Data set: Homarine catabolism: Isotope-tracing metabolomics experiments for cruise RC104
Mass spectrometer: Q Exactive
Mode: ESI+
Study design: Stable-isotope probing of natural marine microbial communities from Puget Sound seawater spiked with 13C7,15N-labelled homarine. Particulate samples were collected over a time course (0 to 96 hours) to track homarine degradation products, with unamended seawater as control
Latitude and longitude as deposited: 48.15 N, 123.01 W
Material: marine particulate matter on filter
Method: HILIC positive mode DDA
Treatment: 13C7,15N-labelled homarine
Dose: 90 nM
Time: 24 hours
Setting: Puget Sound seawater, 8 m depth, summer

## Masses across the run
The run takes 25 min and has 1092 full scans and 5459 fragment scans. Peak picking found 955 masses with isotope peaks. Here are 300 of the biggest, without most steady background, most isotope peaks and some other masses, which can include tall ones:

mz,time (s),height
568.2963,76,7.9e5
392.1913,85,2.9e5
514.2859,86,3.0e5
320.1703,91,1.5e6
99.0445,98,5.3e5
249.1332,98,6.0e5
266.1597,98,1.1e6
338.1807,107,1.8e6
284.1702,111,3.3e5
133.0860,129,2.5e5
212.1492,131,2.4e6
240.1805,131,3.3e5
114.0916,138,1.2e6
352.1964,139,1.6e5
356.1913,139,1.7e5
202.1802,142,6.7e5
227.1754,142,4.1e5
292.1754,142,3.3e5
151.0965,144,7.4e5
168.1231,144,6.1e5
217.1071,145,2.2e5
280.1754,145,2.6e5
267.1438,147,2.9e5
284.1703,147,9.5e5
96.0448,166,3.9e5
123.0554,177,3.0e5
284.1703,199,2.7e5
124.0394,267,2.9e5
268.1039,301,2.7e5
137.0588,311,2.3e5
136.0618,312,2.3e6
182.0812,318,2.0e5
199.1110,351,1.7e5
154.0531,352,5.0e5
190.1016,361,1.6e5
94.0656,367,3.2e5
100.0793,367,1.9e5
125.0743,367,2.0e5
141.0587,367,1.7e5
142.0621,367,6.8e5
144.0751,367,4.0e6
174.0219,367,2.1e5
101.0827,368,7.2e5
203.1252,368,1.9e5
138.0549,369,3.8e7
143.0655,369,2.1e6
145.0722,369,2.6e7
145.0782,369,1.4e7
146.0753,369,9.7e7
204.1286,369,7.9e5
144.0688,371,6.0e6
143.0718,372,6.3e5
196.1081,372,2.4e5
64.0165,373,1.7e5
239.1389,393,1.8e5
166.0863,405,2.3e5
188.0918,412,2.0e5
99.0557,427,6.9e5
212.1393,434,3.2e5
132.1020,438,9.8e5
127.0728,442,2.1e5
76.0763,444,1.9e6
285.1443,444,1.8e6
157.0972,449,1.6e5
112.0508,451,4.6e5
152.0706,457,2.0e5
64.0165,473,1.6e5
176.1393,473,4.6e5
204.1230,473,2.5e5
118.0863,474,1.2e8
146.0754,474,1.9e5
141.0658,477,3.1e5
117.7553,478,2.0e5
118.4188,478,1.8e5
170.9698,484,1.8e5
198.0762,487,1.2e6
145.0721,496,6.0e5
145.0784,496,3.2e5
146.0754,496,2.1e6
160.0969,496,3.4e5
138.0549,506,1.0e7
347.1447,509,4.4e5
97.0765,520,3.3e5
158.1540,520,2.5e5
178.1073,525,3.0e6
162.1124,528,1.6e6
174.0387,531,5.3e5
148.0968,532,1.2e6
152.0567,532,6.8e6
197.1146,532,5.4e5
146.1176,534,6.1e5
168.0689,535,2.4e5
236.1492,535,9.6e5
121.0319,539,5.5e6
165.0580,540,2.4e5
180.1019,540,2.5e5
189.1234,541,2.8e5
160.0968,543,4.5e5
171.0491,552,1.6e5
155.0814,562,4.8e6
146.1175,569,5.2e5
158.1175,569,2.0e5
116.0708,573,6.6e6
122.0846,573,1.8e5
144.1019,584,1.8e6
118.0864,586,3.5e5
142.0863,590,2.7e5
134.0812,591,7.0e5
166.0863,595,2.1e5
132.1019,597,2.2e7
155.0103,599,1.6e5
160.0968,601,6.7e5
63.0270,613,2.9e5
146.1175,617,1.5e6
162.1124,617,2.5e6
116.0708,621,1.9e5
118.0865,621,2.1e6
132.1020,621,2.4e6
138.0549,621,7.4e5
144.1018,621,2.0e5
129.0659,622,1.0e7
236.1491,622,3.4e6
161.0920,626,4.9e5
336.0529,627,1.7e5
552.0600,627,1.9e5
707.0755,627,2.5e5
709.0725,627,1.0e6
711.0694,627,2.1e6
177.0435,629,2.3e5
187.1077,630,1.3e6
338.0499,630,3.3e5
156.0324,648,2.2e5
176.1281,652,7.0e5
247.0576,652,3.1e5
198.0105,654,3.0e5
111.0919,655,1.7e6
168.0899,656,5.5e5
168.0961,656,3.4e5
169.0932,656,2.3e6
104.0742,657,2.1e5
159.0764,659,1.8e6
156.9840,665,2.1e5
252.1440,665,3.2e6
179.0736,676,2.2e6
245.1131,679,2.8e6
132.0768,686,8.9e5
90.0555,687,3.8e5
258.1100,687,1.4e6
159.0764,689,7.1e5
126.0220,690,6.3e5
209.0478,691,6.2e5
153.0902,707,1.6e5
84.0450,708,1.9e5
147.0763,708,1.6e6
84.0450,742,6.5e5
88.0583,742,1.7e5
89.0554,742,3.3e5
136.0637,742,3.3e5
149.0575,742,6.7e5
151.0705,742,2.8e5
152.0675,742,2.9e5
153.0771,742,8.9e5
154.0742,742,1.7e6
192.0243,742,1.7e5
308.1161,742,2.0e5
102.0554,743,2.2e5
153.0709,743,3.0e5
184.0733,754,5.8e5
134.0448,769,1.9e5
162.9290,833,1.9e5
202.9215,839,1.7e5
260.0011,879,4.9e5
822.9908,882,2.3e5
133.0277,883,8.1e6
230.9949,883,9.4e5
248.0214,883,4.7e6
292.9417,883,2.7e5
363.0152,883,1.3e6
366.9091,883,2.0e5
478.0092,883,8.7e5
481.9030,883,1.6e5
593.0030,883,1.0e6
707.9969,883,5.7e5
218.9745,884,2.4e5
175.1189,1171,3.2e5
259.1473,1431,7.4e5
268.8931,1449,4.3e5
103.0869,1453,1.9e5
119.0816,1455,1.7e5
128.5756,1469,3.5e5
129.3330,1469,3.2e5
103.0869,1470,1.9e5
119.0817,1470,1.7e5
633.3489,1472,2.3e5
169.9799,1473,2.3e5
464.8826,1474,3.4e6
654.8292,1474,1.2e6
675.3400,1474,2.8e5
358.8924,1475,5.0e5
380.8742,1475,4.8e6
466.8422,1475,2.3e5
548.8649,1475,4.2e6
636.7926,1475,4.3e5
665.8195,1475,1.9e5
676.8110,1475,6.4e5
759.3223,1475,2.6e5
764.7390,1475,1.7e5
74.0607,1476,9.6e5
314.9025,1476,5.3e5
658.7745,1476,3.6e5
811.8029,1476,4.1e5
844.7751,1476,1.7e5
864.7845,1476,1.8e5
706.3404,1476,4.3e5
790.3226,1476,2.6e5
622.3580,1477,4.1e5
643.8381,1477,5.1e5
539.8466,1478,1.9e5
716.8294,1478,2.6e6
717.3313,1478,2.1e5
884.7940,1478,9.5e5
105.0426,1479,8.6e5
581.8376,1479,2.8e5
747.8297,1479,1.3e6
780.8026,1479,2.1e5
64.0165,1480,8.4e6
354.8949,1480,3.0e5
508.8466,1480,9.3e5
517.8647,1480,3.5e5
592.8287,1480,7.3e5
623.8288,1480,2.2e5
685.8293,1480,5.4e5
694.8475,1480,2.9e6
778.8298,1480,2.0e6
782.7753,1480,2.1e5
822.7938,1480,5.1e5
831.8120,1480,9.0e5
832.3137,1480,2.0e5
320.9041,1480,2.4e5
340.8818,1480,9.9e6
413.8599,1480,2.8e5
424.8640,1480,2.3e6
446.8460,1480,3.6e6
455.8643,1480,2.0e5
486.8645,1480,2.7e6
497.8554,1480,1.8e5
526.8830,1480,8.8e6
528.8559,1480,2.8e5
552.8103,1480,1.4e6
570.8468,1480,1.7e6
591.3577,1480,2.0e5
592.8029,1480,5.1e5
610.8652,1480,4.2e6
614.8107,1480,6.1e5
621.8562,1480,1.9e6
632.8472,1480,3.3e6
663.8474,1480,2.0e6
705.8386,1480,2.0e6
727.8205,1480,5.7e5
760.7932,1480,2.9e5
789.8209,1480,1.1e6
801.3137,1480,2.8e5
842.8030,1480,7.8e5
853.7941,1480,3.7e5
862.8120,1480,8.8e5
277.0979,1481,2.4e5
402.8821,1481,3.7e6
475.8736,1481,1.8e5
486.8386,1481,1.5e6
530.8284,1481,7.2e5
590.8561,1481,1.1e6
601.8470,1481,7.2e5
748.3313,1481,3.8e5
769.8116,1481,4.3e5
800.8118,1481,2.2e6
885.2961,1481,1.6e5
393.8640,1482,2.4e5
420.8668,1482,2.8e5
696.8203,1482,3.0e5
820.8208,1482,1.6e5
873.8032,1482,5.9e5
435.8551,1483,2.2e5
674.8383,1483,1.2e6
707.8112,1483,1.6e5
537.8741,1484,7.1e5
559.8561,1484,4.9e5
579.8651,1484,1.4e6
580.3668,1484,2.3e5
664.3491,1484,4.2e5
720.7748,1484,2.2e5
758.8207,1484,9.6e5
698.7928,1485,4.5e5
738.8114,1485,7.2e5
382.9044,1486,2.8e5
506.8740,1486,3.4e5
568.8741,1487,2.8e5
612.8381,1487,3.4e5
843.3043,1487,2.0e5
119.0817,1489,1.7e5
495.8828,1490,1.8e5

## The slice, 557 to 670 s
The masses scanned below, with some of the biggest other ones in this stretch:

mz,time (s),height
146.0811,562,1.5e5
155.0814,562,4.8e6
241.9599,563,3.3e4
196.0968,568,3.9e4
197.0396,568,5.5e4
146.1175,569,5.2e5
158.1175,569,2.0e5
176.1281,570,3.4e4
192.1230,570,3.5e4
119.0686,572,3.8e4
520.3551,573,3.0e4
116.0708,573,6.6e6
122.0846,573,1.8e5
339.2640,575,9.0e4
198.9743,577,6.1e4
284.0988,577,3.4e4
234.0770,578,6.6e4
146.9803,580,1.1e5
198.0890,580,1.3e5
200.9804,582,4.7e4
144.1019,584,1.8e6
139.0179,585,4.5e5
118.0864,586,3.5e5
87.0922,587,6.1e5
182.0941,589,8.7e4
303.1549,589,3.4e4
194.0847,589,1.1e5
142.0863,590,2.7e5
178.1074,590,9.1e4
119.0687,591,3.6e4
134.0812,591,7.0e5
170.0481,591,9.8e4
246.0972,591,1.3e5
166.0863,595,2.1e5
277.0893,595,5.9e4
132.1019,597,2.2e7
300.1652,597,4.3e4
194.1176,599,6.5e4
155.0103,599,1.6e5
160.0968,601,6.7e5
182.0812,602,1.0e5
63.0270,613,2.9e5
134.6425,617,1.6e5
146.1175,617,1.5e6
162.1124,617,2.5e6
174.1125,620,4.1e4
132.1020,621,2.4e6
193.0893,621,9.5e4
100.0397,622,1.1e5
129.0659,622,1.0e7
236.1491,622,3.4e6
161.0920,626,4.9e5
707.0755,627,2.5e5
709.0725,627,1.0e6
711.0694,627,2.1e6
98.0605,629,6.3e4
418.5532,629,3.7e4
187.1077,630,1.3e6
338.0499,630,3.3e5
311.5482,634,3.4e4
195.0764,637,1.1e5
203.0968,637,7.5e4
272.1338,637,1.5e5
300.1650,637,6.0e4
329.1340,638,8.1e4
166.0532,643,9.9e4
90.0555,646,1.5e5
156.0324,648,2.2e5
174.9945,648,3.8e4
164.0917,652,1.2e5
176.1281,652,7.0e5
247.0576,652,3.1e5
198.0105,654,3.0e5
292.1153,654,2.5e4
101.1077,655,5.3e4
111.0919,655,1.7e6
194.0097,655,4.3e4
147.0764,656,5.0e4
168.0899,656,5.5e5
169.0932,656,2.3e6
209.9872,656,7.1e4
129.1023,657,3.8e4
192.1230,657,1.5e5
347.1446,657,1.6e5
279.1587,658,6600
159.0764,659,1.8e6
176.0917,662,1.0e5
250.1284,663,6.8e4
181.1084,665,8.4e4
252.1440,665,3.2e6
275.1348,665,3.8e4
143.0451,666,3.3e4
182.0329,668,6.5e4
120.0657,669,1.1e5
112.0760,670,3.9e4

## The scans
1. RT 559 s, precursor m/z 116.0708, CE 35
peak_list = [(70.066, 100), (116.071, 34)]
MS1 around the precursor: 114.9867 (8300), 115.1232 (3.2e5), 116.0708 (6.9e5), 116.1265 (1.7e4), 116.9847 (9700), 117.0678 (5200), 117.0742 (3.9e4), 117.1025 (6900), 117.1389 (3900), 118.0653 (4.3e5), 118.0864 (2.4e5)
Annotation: The ion is C5H10NO2+. Estimated probability 1.00. Likely class: Carboxylic acids and derivatives.
Candidates for C5H9NO2 [M+H]+, with the chance of each: Proline, O=C(O)C1CCCN1 (36%); none of these (64%)
Annotated peaks: m/z 70.066 C4H8N+ (CH2O2 lost); m/z 116.071 precursor

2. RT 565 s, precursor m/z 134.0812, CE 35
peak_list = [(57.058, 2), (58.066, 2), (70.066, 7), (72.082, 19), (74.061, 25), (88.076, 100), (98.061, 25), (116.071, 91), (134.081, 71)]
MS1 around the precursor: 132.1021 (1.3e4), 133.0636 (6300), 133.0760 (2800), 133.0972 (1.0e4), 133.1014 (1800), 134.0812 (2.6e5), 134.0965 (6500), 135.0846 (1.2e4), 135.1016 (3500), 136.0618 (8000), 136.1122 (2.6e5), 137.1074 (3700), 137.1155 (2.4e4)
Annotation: Likely formula C5H11NO3 ([M+H]+, ion C5H12NO3+). Estimated probability 0.98. Likely class: Carboxylic acids and derivatives.
Candidates for C5H11NO3 [M+H]+, with the chance of each: 2-Amino-4-hydroxy-3-methylbutanoic acid, CC(CO)C(N)C(=O)O (6%); CC(C)(O)C(N)C(=O)O (6%); CCC(O)C(N)C(=O)O (4%); none of these (84%)
Annotated peaks: m/z 70.066 C4H8N+ (CH2O2 + H2O lost); m/z 72.082 C4H10N+ (CH2O3 lost); m/z 74.061 C3H8NO+ (C2H4O2 lost); m/z 88.076 C4H10NO+ (CH2O2 lost); m/z 98.061 C5H8NO+ (2 H2O lost); m/z 116.071 C5H10NO2+ (H2O lost); m/z 134.081 precursor

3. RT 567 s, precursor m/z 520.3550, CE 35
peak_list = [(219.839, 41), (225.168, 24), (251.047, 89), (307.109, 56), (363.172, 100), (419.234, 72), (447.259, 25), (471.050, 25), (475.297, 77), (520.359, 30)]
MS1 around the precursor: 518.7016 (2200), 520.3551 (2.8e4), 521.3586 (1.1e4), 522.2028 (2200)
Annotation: Best ion formula, uncertain: C30H51NO4P+. This scan alone may not settle the call.

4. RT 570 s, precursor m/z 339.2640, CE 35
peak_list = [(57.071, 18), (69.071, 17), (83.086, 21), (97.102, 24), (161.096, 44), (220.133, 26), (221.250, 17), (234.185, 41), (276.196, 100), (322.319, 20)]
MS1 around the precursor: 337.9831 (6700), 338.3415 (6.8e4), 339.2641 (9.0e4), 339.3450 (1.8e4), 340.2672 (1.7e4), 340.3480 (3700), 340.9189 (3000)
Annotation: Ranked ion formulas (unconfirmed): C19H35N2O3+, score 0.73. The first would be C19H34N2O3 as [M+H]+. If C19H35N2O3+: assigned product ions: 276.196 C17H26NO2+, 234.185 C15H24NO+, 161.096 C11H13O+, 97.102 C7H13+, 83.086 C6H11+, 69.071 C5H9+, 57.071 C4H9+.

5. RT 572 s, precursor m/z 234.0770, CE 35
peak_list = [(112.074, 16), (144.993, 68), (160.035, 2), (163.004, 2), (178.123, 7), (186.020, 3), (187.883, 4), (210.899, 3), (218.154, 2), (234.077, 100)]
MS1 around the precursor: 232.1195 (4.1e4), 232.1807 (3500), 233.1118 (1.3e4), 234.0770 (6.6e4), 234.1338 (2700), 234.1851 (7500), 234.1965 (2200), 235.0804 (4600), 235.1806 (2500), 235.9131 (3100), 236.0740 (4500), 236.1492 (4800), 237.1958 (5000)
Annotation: Tentatively C[N+](C)(CCO)CCCS(=O)(=O)[O-] (C7H17NO4S, [M+Na]+). Estimated probability 0.54. Likely class: Organic sulfonic acids and derivatives.
Candidates for C7H17NO4S [M+Na]+, with the chance of each: C[N+](C)(CCO)CCCS(=O)(=O)[O-] (54%); none of these (46%)
Annotated peaks: m/z 112.074 C4H11NNaO+; m/z 144.993 C3H6NaO3S+ (C4H11NO lost); m/z 234.077 precursor

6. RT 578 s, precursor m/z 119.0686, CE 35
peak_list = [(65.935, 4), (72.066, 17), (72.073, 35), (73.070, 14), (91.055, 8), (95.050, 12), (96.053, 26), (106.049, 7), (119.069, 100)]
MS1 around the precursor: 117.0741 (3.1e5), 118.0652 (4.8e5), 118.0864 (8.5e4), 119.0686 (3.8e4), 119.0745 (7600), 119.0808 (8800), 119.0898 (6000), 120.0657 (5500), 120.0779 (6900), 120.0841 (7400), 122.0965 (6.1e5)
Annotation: Best ion formula, uncertain: C8H8N+. What was isolated is the M+1 isotope of that ion.

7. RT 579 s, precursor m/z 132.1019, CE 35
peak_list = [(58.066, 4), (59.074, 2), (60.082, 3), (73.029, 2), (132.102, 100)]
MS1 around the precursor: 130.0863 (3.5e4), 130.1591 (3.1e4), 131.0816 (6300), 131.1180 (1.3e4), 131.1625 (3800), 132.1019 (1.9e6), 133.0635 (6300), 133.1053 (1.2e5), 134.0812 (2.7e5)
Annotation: Likely Beta-alanine betaine, C[N+](C)(C)CCC(=O)[O-] or a close isomer (C6H13NO2, [M+H]+). Estimated probability 0.76. Likely class: Organonitrogen compounds.
Annotated peaks: m/z 58.066 C3H8N+ dimethyliminium; m/z 60.082 C3H10N+ protonated trimethylamine; m/z 73.029 C3H5O2+ (C3H9N lost); m/z 132.102 precursor

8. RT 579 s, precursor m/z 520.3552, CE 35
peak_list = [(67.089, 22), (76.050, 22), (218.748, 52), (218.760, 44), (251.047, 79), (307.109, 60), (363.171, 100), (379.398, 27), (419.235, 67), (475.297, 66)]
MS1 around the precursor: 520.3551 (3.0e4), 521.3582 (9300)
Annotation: Best ion formula, uncertain: C30H51NO4P+. This scan alone may not settle the call.

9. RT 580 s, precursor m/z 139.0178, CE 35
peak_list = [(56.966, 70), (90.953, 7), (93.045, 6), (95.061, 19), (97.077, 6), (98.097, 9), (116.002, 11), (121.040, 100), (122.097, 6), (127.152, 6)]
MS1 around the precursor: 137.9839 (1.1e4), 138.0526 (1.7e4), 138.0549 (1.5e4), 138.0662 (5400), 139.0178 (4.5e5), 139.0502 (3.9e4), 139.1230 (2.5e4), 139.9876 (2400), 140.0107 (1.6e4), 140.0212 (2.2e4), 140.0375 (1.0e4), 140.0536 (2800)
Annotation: Probably not a sample metabolite as such: calcium adduct ion, CaC4H7N2O+. This scan alone may not settle the call. Estimated probability 0.90.

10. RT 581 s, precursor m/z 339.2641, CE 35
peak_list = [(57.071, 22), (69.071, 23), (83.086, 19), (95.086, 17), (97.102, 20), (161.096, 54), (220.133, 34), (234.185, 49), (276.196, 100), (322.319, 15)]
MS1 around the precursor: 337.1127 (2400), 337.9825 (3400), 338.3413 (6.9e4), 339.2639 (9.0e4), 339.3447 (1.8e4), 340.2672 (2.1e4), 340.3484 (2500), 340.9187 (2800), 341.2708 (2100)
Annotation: By mass alone: 161.096 C11H13O+, 97.102 C7H13+, 95.086 C7H11+, 83.086 C6H11+.

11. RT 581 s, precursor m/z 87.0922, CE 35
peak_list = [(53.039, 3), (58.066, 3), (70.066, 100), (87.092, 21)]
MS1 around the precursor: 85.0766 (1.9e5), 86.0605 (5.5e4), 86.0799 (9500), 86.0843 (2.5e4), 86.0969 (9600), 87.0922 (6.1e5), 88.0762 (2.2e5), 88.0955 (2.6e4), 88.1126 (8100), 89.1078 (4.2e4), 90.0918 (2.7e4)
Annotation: Likely formula C4H10N2 ([M+H]+, ion C4H11N2+). Estimated probability 0.85.
Candidates for C4H10N2 [M+H]+, with the chance of each: 2-methylprop-1-ene-1,1-diamine, CC(C)=C(N)N (11%); 1-imino-2-methylpropan-2-amine, CC(C)(N)C=N (4%); but-3-ene-1,1-diamine, C=CCC(N)N (4%); 2-(methylideneamino)propan-2-amine, C=NC(C)(C)N (4%); pyrrolidin-3-amine, NC1CCNC1 (3%); none of these (74%)
Annotated peaks: m/z 70.066 C4H8N+ (NH3 lost); m/z 87.092 precursor

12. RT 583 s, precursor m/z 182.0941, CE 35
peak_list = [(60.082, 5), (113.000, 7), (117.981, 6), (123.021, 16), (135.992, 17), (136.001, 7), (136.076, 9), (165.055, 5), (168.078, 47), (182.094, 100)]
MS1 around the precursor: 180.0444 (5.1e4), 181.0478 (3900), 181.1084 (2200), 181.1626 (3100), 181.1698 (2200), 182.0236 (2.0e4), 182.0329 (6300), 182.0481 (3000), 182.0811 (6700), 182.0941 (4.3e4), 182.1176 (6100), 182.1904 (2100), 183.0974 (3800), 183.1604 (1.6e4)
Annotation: Mass differences fit C3H9N to 123.021. By mass alone: 136.076 C8H10NO+. Possible markers: 136.076 (tyrosine immonium). The spectrum may be mixed.

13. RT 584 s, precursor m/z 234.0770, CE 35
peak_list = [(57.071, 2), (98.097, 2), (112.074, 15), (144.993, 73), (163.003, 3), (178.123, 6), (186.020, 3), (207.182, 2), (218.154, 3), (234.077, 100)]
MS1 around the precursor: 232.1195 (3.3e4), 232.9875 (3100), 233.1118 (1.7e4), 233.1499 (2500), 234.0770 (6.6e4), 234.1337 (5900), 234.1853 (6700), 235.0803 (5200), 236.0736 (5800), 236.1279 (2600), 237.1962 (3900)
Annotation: Tentatively C[N+](C)(CCO)CCCS(=O)(=O)[O-] (C7H17NO4S, [M+Na]+). Estimated probability 0.54. Likely class: Organic sulfonic acids and derivatives.
Candidates for C7H17NO4S [M+Na]+, with the chance of each: C[N+](C)(CCO)CCCS(=O)(=O)[O-] (54%); none of these (46%)
Annotated peaks: m/z 112.074 C4H11NNaO+; m/z 144.993 C3H6NaO3S+ (C4H11NO lost); m/z 163.003 C3H8NaO4S+ (C4H9N lost); m/z 234.077 precursor

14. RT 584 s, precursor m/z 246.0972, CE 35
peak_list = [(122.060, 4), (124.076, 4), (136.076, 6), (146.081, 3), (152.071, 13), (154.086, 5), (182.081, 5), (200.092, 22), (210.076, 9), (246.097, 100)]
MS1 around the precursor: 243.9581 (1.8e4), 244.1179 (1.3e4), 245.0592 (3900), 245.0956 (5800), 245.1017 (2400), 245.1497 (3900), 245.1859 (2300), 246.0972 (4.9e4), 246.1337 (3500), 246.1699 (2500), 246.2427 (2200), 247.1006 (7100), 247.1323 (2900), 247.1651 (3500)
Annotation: Tentatively Mycosporine glycine, COC1=C(NCC(=O)O)CC(O)(CO)CC1=O (C10H15NO6, [M+H]+). Estimated probability 0.53. Likely class: Carboxylic acids and derivatives.
Candidates for C10H15NO6 [M+H]+, with the chance of each: Mycosporine glycine, COC1=C(NCC(=O)O)CC(O)(CO)CC1=O (53%); none of these (47%)
Annotated peaks: m/z 122.060 C7H8NO+; m/z 124.076 C7H10NO+; m/z 136.076 C8H10NO+; m/z 146.081 C6H12NO3+; m/z 152.071 C8H10NO2+ (C2H6O4 lost); m/z 154.086 C8H12NO2+ (C2H4O4 lost); m/z 182.081 C9H12NO3+ (CH2O2 + H2O lost); m/z 200.092 C9H14NO4+ (CH2O2 lost); m/z 210.076 C10H12NO4+ (2 H2O lost); m/z 246.097 precursor

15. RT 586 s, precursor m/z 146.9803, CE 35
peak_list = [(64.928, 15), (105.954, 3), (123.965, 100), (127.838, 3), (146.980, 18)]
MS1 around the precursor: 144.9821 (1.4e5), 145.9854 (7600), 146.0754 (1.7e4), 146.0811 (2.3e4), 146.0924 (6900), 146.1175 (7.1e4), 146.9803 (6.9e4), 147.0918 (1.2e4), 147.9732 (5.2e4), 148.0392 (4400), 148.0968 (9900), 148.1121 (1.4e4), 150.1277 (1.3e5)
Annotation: Probably not a sample metabolite as such: magnesium adduct ion, MgC2H4N2O2Cl+. Estimated probability 0.69.

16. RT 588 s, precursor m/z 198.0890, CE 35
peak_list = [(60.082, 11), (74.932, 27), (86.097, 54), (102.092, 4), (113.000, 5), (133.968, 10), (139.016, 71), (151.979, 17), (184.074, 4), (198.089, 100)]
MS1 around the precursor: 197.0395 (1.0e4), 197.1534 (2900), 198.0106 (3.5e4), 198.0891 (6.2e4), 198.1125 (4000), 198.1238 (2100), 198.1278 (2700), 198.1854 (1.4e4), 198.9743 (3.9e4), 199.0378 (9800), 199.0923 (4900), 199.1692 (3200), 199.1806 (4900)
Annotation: The ion is C6H17NO4P+. Estimated probability 0.95.
Candidates for C6H16NO4P [M+H]+, with the chance of each: 2-[hydroxy(methoxy)phosphoryl]oxyethyl-trimethylazanium, COP(=O)([O-])OCC[N+](C)(C)C (24%); none of these (76%)
Annotated peaks: m/z 60.082 C3H10N+; m/z 86.097 C5H12N+; m/z 102.092 C5H12NO+ (CH5O3P lost); m/z 113.000 CH6O4P+ (C5H11N lost); m/z 139.016 C3H8O4P+ (C3H9N lost); m/z 184.074 C5H15NO4P+ (CH2 lost); m/z 198.089 precursor

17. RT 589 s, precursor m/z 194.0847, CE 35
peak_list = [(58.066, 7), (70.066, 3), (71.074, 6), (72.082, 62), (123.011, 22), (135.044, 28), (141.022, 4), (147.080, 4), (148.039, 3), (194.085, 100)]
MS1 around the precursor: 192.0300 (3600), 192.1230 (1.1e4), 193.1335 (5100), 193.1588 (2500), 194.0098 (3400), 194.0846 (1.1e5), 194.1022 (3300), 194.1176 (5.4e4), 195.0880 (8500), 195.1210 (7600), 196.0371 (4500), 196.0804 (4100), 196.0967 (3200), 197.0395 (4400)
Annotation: Best ion formula, uncertain: C7H16NO3S+. Estimated probability 0.77.
Annotated peaks: m/z 58.066 C3H8N+; m/z 70.066 C4H8N+; m/z 72.082 C4H10N+; m/z 123.011 C3H7O3S+ (C4H9N lost); m/z 194.085 precursor

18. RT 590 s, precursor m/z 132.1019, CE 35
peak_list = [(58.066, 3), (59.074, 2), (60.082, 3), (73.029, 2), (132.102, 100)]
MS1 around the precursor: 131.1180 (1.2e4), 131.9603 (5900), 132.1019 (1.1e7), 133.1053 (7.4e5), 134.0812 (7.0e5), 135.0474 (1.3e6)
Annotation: Likely Beta-alanine betaine, C[N+](C)(C)CCC(=O)[O-] or a close isomer (C6H13NO2, [M+H]+). Estimated probability 0.76. Likely class: Organonitrogen compounds.
Annotated peaks: m/z 58.066 C3H8N+ dimethyliminium; m/z 60.082 C3H10N+ protonated trimethylamine; m/z 73.029 C3H5O2+ (C3H9N lost); m/z 132.102 precursor

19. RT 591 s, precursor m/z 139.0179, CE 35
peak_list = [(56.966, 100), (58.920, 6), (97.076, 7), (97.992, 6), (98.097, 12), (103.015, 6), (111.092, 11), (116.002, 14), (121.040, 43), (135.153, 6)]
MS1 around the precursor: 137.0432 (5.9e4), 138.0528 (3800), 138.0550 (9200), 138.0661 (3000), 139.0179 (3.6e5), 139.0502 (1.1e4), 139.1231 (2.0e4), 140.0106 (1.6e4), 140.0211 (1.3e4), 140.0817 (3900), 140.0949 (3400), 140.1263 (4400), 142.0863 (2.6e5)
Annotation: Probably not a sample metabolite as such: calcium adduct ion, CaC4H7N2O+. Estimated probability 0.92.

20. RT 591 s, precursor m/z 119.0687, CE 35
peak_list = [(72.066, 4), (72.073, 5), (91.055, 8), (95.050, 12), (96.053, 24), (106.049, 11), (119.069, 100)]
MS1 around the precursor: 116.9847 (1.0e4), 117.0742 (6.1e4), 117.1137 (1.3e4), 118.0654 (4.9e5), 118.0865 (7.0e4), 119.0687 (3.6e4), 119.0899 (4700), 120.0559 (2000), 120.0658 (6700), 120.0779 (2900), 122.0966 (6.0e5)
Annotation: Best ion formula, uncertain: C8H8N+. What was isolated is the M+1 isotope of that ion.

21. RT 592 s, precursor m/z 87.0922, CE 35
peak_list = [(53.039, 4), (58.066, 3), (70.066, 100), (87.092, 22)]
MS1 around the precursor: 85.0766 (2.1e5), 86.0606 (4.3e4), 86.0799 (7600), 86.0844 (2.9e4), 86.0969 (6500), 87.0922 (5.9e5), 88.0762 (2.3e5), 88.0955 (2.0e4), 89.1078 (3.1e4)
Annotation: Likely formula C4H10N2 ([M+H]+, ion C4H11N2+). Estimated probability 0.85.
Candidates for C4H10N2 [M+H]+, with the chance of each: 2-methylprop-1-ene-1,1-diamine, CC(C)=C(N)N (11%); 1-imino-2-methylpropan-2-amine, CC(C)(N)C=N (4%); but-3-ene-1,1-diamine, C=CCC(N)N (4%); 2-(methylideneamino)propan-2-amine, C=NC(C)(C)N (4%); pyrrolidin-3-amine, NC1CCNC1 (3%); none of these (74%)
Annotated peaks: m/z 70.066 C4H8N+ (NH3 lost); m/z 87.092 precursor

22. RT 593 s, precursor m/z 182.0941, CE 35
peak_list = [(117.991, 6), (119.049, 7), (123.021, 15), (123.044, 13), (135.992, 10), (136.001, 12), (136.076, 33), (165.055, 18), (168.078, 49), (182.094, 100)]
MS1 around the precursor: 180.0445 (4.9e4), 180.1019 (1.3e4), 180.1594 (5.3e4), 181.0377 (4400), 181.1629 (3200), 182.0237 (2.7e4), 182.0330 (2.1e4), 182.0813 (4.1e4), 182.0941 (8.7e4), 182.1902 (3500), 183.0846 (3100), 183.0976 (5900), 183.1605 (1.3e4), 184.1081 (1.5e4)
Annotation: Mass differences fit C3H9N to 123.021. By mass alone: 136.076 C8H10NO+, 123.044 C7H7O2+. Possible markers: 136.076 (tyrosine immonium). The spectrum may be mixed.

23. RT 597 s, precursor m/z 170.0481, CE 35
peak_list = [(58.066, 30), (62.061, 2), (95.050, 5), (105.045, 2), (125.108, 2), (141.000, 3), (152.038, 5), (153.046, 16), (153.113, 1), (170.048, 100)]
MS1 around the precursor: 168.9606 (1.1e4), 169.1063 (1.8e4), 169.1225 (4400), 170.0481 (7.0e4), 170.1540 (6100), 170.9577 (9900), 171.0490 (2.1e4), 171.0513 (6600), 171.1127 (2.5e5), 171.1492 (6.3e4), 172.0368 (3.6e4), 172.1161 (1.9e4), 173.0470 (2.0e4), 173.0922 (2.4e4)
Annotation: Mass differences fit H2O to 152.038. By mass alone: 105.045 C6H5N2+, 95.050 C6H7O+.

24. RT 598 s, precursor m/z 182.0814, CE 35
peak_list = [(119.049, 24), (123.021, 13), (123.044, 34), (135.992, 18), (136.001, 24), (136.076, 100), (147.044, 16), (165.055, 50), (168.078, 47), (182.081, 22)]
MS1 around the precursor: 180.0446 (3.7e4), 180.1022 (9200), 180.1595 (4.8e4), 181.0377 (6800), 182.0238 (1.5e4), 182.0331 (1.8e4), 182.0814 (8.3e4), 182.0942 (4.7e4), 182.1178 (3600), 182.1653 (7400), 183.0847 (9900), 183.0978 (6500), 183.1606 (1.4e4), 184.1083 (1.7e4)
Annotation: [M+H]+ of C9H11NO3, probably Tyrosine, NC(Cc1ccc(O)cc1)C(=O)O. Estimated probability 0.85. Likely class: Carboxylic acids and derivatives. The spectrum may be mixed.
Candidates for C9H11NO3 [M+H]+, with the chance of each: Tyrosine, NC(Cc1ccc(O)cc1)C(=O)O (85%); none of these (15%)
Annotated peaks: m/z 119.049 C8H7O+ (CH5NO2 lost); m/z 123.044 C7H7O2+ (C2H5NO lost); m/z 136.076 C8H10NO+ tyrosine immonium; m/z 147.044 C9H7O2+ (H2O + NH3 lost); m/z 165.055 C9H9O3+ (NH3 lost); m/z 182.081 precursor

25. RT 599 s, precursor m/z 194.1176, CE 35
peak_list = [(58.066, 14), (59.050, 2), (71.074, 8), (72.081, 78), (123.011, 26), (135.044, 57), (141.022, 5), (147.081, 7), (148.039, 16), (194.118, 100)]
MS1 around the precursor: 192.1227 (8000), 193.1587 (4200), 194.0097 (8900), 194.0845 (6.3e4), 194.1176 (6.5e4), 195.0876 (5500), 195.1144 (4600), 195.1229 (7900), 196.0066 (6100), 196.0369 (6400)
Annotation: Likely formula C11H15NO2 ([M+H]+, ion C11H16NO2+). Estimated probability 0.80. The spectrum may be mixed.
Candidates for C11H15NO2 [M+H]+, with the chance of each: 3,4-Methylenedioxy-N-methylamphetamine (MDMA), CNC(C)Cc1ccc2c(c1)OCO2 (5%); 1,3-Benzodioxolylbutanamine, CCC(N)Cc1ccc2c(c1)OCO2 (5%); none of these (90%)
Annotated peaks: m/z 58.066 C3H8N+; m/z 72.081 C4H10N+; m/z 135.044 C8H7O2+ (C3H9N lost); m/z 147.081 C10H11O+ (CH5NO lost); m/z 194.118 precursor

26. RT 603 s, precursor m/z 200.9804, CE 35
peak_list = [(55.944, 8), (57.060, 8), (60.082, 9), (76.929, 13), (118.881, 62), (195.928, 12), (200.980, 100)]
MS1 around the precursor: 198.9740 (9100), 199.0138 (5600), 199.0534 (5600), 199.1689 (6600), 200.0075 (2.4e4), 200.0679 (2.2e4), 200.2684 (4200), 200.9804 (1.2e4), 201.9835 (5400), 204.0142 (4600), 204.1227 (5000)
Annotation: Likely inorganic or metal-containing ion. Estimated probability 0.65.

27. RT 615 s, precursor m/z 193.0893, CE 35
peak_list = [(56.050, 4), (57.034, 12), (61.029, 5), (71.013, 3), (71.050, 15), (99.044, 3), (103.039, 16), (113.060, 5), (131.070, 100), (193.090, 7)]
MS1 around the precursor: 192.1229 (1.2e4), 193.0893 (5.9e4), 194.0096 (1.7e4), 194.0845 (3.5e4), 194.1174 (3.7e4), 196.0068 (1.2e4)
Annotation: Likely formula C8H17O3S ([M]+, ion C8H17O3S+). Estimated probability 0.87.
Candidates for C8H17O3S [M]+, with the chance of each: COC(=O)CC(O)CC[S+](C)C (in silico) (19%); none of these (81%)
Annotated peaks: m/z 57.034 C3H5O+; m/z 61.029 C2H5O2+; m/z 71.050 C4H7O+; m/z 103.039 C4H7O3+ (C4H10S lost); m/z 113.060 C6H9O2+; m/z 131.070 C6H11O3+ (C2H6S lost); m/z 193.090 precursor

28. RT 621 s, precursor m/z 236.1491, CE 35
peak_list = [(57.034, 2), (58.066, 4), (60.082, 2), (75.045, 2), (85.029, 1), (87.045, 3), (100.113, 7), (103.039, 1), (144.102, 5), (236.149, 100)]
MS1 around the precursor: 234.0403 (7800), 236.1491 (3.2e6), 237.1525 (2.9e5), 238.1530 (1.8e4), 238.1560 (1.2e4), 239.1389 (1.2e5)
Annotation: The ion is C10H22NO5+. Estimated probability 0.96.
Annotated peaks: m/z 57.034 C3H5O+; m/z 58.066 C3H8N+; m/z 60.082 C3H10N+; m/z 75.045 C3H7O2+; m/z 85.029 C4H5O2+; m/z 87.045 C4H7O2+; m/z 100.113 C6H14N+; m/z 103.039 C4H7O3+; m/z 144.102 C7H14NO2+ (C3H8O3 lost); m/z 236.149 precursor

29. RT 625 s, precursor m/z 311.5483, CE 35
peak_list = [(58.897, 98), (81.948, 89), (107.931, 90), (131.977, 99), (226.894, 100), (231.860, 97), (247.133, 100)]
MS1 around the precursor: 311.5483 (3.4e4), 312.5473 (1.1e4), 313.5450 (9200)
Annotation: Likely inorganic or metal-containing ion. Estimated probability 0.65.

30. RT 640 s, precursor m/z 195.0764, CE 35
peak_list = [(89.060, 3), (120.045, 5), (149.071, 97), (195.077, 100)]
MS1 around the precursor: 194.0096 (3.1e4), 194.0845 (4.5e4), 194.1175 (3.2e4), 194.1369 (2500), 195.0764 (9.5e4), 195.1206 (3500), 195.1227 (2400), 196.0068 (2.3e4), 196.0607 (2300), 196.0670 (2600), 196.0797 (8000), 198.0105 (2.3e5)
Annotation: Likely formula C9H10N2O3 ([M+H]+, ion C9H11N2O3+). Estimated probability 0.82.
Annotated peaks: m/z 120.045 C7H6NO+ (C2H5NO2 lost); m/z 149.071 C8H9N2O+ (CH2O2 lost); m/z 195.077 precursor

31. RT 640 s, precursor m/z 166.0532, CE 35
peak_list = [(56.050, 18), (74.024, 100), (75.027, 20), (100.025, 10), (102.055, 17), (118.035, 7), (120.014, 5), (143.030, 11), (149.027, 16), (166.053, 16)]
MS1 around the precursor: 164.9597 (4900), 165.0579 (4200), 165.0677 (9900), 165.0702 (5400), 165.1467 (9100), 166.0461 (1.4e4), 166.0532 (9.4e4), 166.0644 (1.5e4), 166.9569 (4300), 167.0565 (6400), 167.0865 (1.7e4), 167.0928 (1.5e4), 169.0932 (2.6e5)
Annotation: [M+H]+ of C5H11NO3S, probably Methionine sulfoxide, C[S+]([O-])CCC(N)C(=O)O. Estimated probability 0.83. Likely class: Carboxylic acids and derivatives.
Candidates for C5H11NO3S [M+H]+, with the chance of each: Methionine sulfoxide, C[S+]([O-])CCC(N)C(=O)O (83%); none of these (17%)
Annotated peaks: m/z 56.050 C3H6N+; m/z 74.024 C2H4NO2+ (C3H8OS lost); m/z 102.055 C4H8NO2+ (CH4OS lost); m/z 149.027 C5H9O3S+ (NH3 lost); m/z 166.053 precursor

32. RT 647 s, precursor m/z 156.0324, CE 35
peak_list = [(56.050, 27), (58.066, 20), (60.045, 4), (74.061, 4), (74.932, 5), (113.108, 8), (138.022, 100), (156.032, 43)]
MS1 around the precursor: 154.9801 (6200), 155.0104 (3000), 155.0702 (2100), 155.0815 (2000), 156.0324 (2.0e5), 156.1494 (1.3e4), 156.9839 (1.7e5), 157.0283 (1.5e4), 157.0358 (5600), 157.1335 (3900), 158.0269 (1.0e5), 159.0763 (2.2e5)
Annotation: C3H9NO4S, seen as [M+H]+. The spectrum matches Cysteinolic acid, C(C(N)CO)S(=O)(=O)O (MSI level 2). Compound class: Organic acids and derivatives > Organic sulfonic acids and derivatives.
Annotated peaks: m/z 56.050 C3H6N+; m/z 58.066 C3H8N+ (H2O4S lost); m/z 60.045 C2H6NO+ (CH4O3S lost); m/z 74.061 C3H8NO+ (H2O3S lost); m/z 138.022 C3H8NO3S+ (H2O lost); m/z 156.032 precursor

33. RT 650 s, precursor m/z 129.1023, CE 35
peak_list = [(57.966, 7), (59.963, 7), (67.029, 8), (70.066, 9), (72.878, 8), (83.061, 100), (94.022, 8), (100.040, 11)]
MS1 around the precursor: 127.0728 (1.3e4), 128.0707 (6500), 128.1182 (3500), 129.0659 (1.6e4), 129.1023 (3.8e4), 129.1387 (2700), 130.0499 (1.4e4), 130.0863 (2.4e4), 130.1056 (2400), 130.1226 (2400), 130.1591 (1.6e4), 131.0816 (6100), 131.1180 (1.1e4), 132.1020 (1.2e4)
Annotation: The ion is C6H13N2O+. Estimated probability 0.98.
Annotated peaks: m/z 67.029 C3H3N2+; m/z 70.066 C4H8N+ (C2H5NO lost); m/z 83.061 C4H7N2+ (C2H6O lost)

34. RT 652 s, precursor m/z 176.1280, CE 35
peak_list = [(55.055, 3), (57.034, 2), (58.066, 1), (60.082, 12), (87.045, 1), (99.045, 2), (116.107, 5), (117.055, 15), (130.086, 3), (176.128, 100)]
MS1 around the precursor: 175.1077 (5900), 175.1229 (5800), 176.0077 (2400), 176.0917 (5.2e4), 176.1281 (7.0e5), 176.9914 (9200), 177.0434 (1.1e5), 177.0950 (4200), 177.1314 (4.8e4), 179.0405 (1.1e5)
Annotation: The ion is C8H18NO3+. Estimated probability 1.00.
Annotated peaks: m/z 55.055 C4H7+; m/z 57.034 C3H5O+; m/z 58.066 C3H8N+; m/z 60.082 C3H10N+; m/z 87.045 C4H7O2+ (C4H11NO lost); m/z 99.045 C5H7O2+; m/z 116.107 C6H14NO+ (C2H4O2 lost); m/z 117.055 C5H9O3+ (C3H9N lost); m/z 130.086 C6H12NO2+ (C2H6O lost); m/z 176.128 precursor

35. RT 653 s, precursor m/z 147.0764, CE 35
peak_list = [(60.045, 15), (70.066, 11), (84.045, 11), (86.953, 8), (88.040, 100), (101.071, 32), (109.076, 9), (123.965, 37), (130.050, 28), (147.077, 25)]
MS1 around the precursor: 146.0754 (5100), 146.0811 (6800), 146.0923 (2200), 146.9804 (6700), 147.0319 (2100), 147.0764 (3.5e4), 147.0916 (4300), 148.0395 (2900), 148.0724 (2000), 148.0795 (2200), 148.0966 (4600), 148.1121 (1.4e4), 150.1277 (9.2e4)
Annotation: Likely formula C5H10N2O3 ([M+H]+, ion C5H11N2O3+). Estimated probability 0.95. Likely class: Carboxylic acids and derivatives.
Candidates for C5H10N2O3 [M+H]+, with the chance of each: 4-amino-2-(methylamino)-4-oxobutanoic acid, CNC(CC(N)=O)C(=O)O (18%); none of these (82%)
Annotated peaks: m/z 60.045 C2H6NO+ (C3H5NO2 lost); m/z 70.066 C4H8N+ (CH3NO3 lost); m/z 84.045 C4H6NO+ (CH5NO2 lost); m/z 88.040 C3H6NO2+ (C2H5NO lost); m/z 101.071 C4H9N2O+ (CH2O2 lost); m/z 130.050 C5H8NO3+ (NH3 lost); m/z 147.077 precursor

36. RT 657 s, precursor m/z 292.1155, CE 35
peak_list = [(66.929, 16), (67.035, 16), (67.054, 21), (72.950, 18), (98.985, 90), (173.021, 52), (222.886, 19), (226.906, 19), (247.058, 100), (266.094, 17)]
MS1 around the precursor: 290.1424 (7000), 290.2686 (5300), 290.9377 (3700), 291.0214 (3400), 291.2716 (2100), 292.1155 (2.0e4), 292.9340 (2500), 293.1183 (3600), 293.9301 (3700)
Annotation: Mass differences fit C2H7N to 247.058. Ranked ion formulas (unconfirmed): C8H23NO8P+, score 0.74; C13H19NNaO5+, score 0.08. If C8H23NO8P+: peaks explained: 247.058 C6H16O8P+, 173.021 C3H10O6P+, 98.985 H4O4P+, 67.054 C5H7+.

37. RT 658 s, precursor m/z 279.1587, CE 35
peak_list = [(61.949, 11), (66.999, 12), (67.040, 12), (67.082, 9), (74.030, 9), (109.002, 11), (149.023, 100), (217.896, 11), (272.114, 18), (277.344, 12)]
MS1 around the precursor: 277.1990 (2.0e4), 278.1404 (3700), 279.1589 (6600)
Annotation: The ion is C16H23O4+. Estimated probability 0.90. Likely class: Benzene and substituted derivatives. This scan alone may not settle the call.
Candidates for C16H22O4 [M+H]+, with the chance of each: Octyl hydrogen phthalate, CCCCCCCCOC(=O)c1ccccc1C(=O)O (23%); Diisobutyl phthalate, CC(C)COC(=O)c1ccccc1C(=O)OCC(C)C (5%); Dibutyl phthalate, CCCCOC(=O)c1ccccc1C(=O)OCCCC (4%); none of these (68%)
Annotated peaks: m/z 149.023 C8H5O3+

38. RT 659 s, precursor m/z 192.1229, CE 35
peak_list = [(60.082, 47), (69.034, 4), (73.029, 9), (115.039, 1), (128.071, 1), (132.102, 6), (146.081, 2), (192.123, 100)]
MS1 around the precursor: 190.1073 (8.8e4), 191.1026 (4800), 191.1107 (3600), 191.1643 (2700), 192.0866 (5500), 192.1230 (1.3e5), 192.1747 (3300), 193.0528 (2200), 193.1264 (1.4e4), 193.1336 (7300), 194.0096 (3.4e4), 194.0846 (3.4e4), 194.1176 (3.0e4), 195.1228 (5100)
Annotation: The ion is C8H18NO4+. Estimated probability 0.97.
Candidates for C8H18NO4 [M]+, with the chance of each: C[N+](C)(C)CC1OC(O)C(O)C1O (in silico) (6%); C[N+](C)(C)CC(O)C(O)C(O)C=O (in silico) (5%); none of these (89%)
Annotated peaks: m/z 60.082 C3H10N+; m/z 69.034 C4H5O+; m/z 73.029 C3H5O2+; m/z 132.102 C6H14NO2+ (C2H4O2 lost); m/z 192.123 precursor

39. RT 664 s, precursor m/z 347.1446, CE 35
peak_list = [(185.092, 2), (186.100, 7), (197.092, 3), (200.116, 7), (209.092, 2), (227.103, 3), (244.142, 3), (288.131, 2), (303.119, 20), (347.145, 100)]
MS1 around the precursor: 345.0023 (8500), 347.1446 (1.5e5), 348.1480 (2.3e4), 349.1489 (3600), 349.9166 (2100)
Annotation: Neutral formula C14H22N2O8 ([M+H]+); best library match Porphyra-334, SMILES C1C(=NCC(=O)O)C(OC)=C(NC(C(=O)O)C(C)O)CC1(O)CO. Class: Carboxylic acids and derivatives.
Annotated peaks: m/z 185.092 C8H13N2O3+; m/z 197.092 C9H13N2O3+; m/z 209.092 C10H13N2O3+; m/z 227.103 C10H15N2O4+; m/z 288.131 C12H20N2O6+•; m/z 303.119 C12H19N2O7+ (C2H4O lost); m/z 347.145 precursor

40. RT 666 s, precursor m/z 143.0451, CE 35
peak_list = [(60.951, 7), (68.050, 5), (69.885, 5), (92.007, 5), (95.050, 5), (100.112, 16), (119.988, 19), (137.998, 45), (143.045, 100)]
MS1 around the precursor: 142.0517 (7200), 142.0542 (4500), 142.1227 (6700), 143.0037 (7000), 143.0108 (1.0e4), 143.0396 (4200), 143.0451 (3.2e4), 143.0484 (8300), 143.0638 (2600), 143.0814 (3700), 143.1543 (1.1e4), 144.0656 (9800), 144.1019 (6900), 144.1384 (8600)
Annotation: By mass alone: 68.050 C4H6N+. The spectrum may be mixed.

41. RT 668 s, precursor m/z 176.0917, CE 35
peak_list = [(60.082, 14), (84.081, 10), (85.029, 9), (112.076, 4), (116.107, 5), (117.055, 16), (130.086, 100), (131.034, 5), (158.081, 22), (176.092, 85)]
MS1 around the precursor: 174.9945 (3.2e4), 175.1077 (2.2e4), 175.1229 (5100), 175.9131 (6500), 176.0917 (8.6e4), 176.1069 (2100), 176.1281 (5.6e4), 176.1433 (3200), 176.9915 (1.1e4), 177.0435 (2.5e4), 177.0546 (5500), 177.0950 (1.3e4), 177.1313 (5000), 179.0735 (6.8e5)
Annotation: Likely formula C7H13NO4 ([M+H]+, ion C7H14NO4+). Estimated probability 0.95. Likely class: Carboxylic acids and derivatives.
Candidates for C7H13NO4 [M+H]+, with the chance of each: 2-(dimethylamino)pentanedioic acid, CN(C)C(CCC(=O)O)C(=O)O (19%); 2-(ethylamino)pentanedioic acid, CCNC(CCC(=O)O)C(=O)O (3%); none of these (78%)
Annotated peaks: m/z 60.082 C3H10N+; m/z 84.081 C5H10N+ (C2H4O4 lost); m/z 85.029 C4H5O2+ (C3H9NO2 lost); m/z 112.076 C6H10NO+ (CH2O2 + H2O lost); m/z 117.055 C5H9O3+ (C2H5NO lost); m/z 130.086 C6H12NO2+ (CH2O2 lost); m/z 131.034 C5H7O4+ (C2H7N lost); m/z 158.081 C7H12NO3+ (H2O lost); m/z 176.092 precursor

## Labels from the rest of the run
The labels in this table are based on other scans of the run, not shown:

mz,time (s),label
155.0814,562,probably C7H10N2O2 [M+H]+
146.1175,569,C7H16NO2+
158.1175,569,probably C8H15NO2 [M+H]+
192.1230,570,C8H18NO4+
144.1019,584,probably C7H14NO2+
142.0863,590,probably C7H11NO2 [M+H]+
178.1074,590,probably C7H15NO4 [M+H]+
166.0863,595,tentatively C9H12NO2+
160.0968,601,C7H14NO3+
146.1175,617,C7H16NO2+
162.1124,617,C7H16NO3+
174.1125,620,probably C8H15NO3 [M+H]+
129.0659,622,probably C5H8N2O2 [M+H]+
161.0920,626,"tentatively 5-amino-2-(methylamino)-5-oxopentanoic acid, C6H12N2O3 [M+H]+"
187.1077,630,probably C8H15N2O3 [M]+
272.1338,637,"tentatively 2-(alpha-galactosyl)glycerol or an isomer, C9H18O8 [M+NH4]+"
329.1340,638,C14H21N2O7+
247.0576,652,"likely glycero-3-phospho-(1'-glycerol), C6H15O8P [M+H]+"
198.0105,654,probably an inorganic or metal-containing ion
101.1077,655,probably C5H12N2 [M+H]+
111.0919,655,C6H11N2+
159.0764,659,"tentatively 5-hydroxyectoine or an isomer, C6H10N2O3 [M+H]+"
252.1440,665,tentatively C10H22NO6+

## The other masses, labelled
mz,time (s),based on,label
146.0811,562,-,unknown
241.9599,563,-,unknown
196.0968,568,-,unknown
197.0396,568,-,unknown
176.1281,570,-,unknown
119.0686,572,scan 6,perhaps an isotope peak of C8H8N+
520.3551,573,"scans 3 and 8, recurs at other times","tentatively C30H51NO4P+ (perhaps background, or a peak's tail)"
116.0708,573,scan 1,C5H10NO2+
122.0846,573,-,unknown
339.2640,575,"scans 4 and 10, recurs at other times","unknown (perhaps background, or a peak's tail)"
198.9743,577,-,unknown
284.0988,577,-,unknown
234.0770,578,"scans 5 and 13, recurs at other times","tentatively C[N+](C)(CCO)CCCS(=O)(=O)[O-], C7H17NO4S [M+Na]+, usually a lab contaminant (perhaps background, or a peak's tail)"
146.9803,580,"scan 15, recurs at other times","probably a magnesium adduct ion (perhaps background, or a peak's tail)"
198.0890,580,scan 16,C6H17NO4P+
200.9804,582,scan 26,probably an inorganic or metal-containing ion
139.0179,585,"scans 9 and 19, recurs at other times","probably a calcium adduct ion (perhaps background, or a peak's tail)"
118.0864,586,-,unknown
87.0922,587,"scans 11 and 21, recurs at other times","probably C4H10N2 [M+H]+ (perhaps background, or a peak's tail)"
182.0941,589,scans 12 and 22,unknown
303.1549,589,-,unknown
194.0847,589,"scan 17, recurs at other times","tentatively C7H16NO3S+ (perhaps background, or a peak's tail)"
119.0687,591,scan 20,perhaps an isotope peak of C8H8N+
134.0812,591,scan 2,probably C5H11NO3 [M+H]+
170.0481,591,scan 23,unknown
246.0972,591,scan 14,"tentatively Mycosporine glycine, C10H15NO6 [M+H]+"
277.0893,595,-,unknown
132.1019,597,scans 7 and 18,"likely Beta-alanine betaine or an isomer, C6H13NO2 [M+H]+"
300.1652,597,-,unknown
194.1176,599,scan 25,probably C11H15NO2 [M+H]+ (the spectrum may be mixed)
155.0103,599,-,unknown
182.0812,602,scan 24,"likely Tyrosine, C9H11NO3 [M+H]+ (the spectrum may be mixed)"
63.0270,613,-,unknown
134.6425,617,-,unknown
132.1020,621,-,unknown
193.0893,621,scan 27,probably C8H17O3S [M]+
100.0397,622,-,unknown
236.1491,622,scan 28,C10H22NO5+
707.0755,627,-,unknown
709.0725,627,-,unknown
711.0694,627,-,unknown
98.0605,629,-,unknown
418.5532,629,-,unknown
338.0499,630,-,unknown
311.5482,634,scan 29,probably an inorganic or metal-containing ion
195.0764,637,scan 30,probably C9H10N2O3 [M+H]+
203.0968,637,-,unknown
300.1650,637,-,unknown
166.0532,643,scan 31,"likely Methionine sulfoxide, C5H11NO3S [M+H]+"
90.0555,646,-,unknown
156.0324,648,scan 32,"putatively Cysteinolic acid, C3H9NO4S [M+H]+"
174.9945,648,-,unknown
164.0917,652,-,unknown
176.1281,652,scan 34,C8H18NO3+
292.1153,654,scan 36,unknown
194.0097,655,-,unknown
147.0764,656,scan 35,probably C5H10N2O3 [M+H]+
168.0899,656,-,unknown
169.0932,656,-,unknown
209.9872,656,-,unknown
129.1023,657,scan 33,C6H13N2O+
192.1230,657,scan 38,C8H18NO4+
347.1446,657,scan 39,"putatively Porphyra-334, C14H22N2O8 [M+H]+"
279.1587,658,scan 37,probably C16H23O4+
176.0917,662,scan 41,probably C7H13NO4 [M+H]+
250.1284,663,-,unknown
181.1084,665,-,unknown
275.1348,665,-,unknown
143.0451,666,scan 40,unknown
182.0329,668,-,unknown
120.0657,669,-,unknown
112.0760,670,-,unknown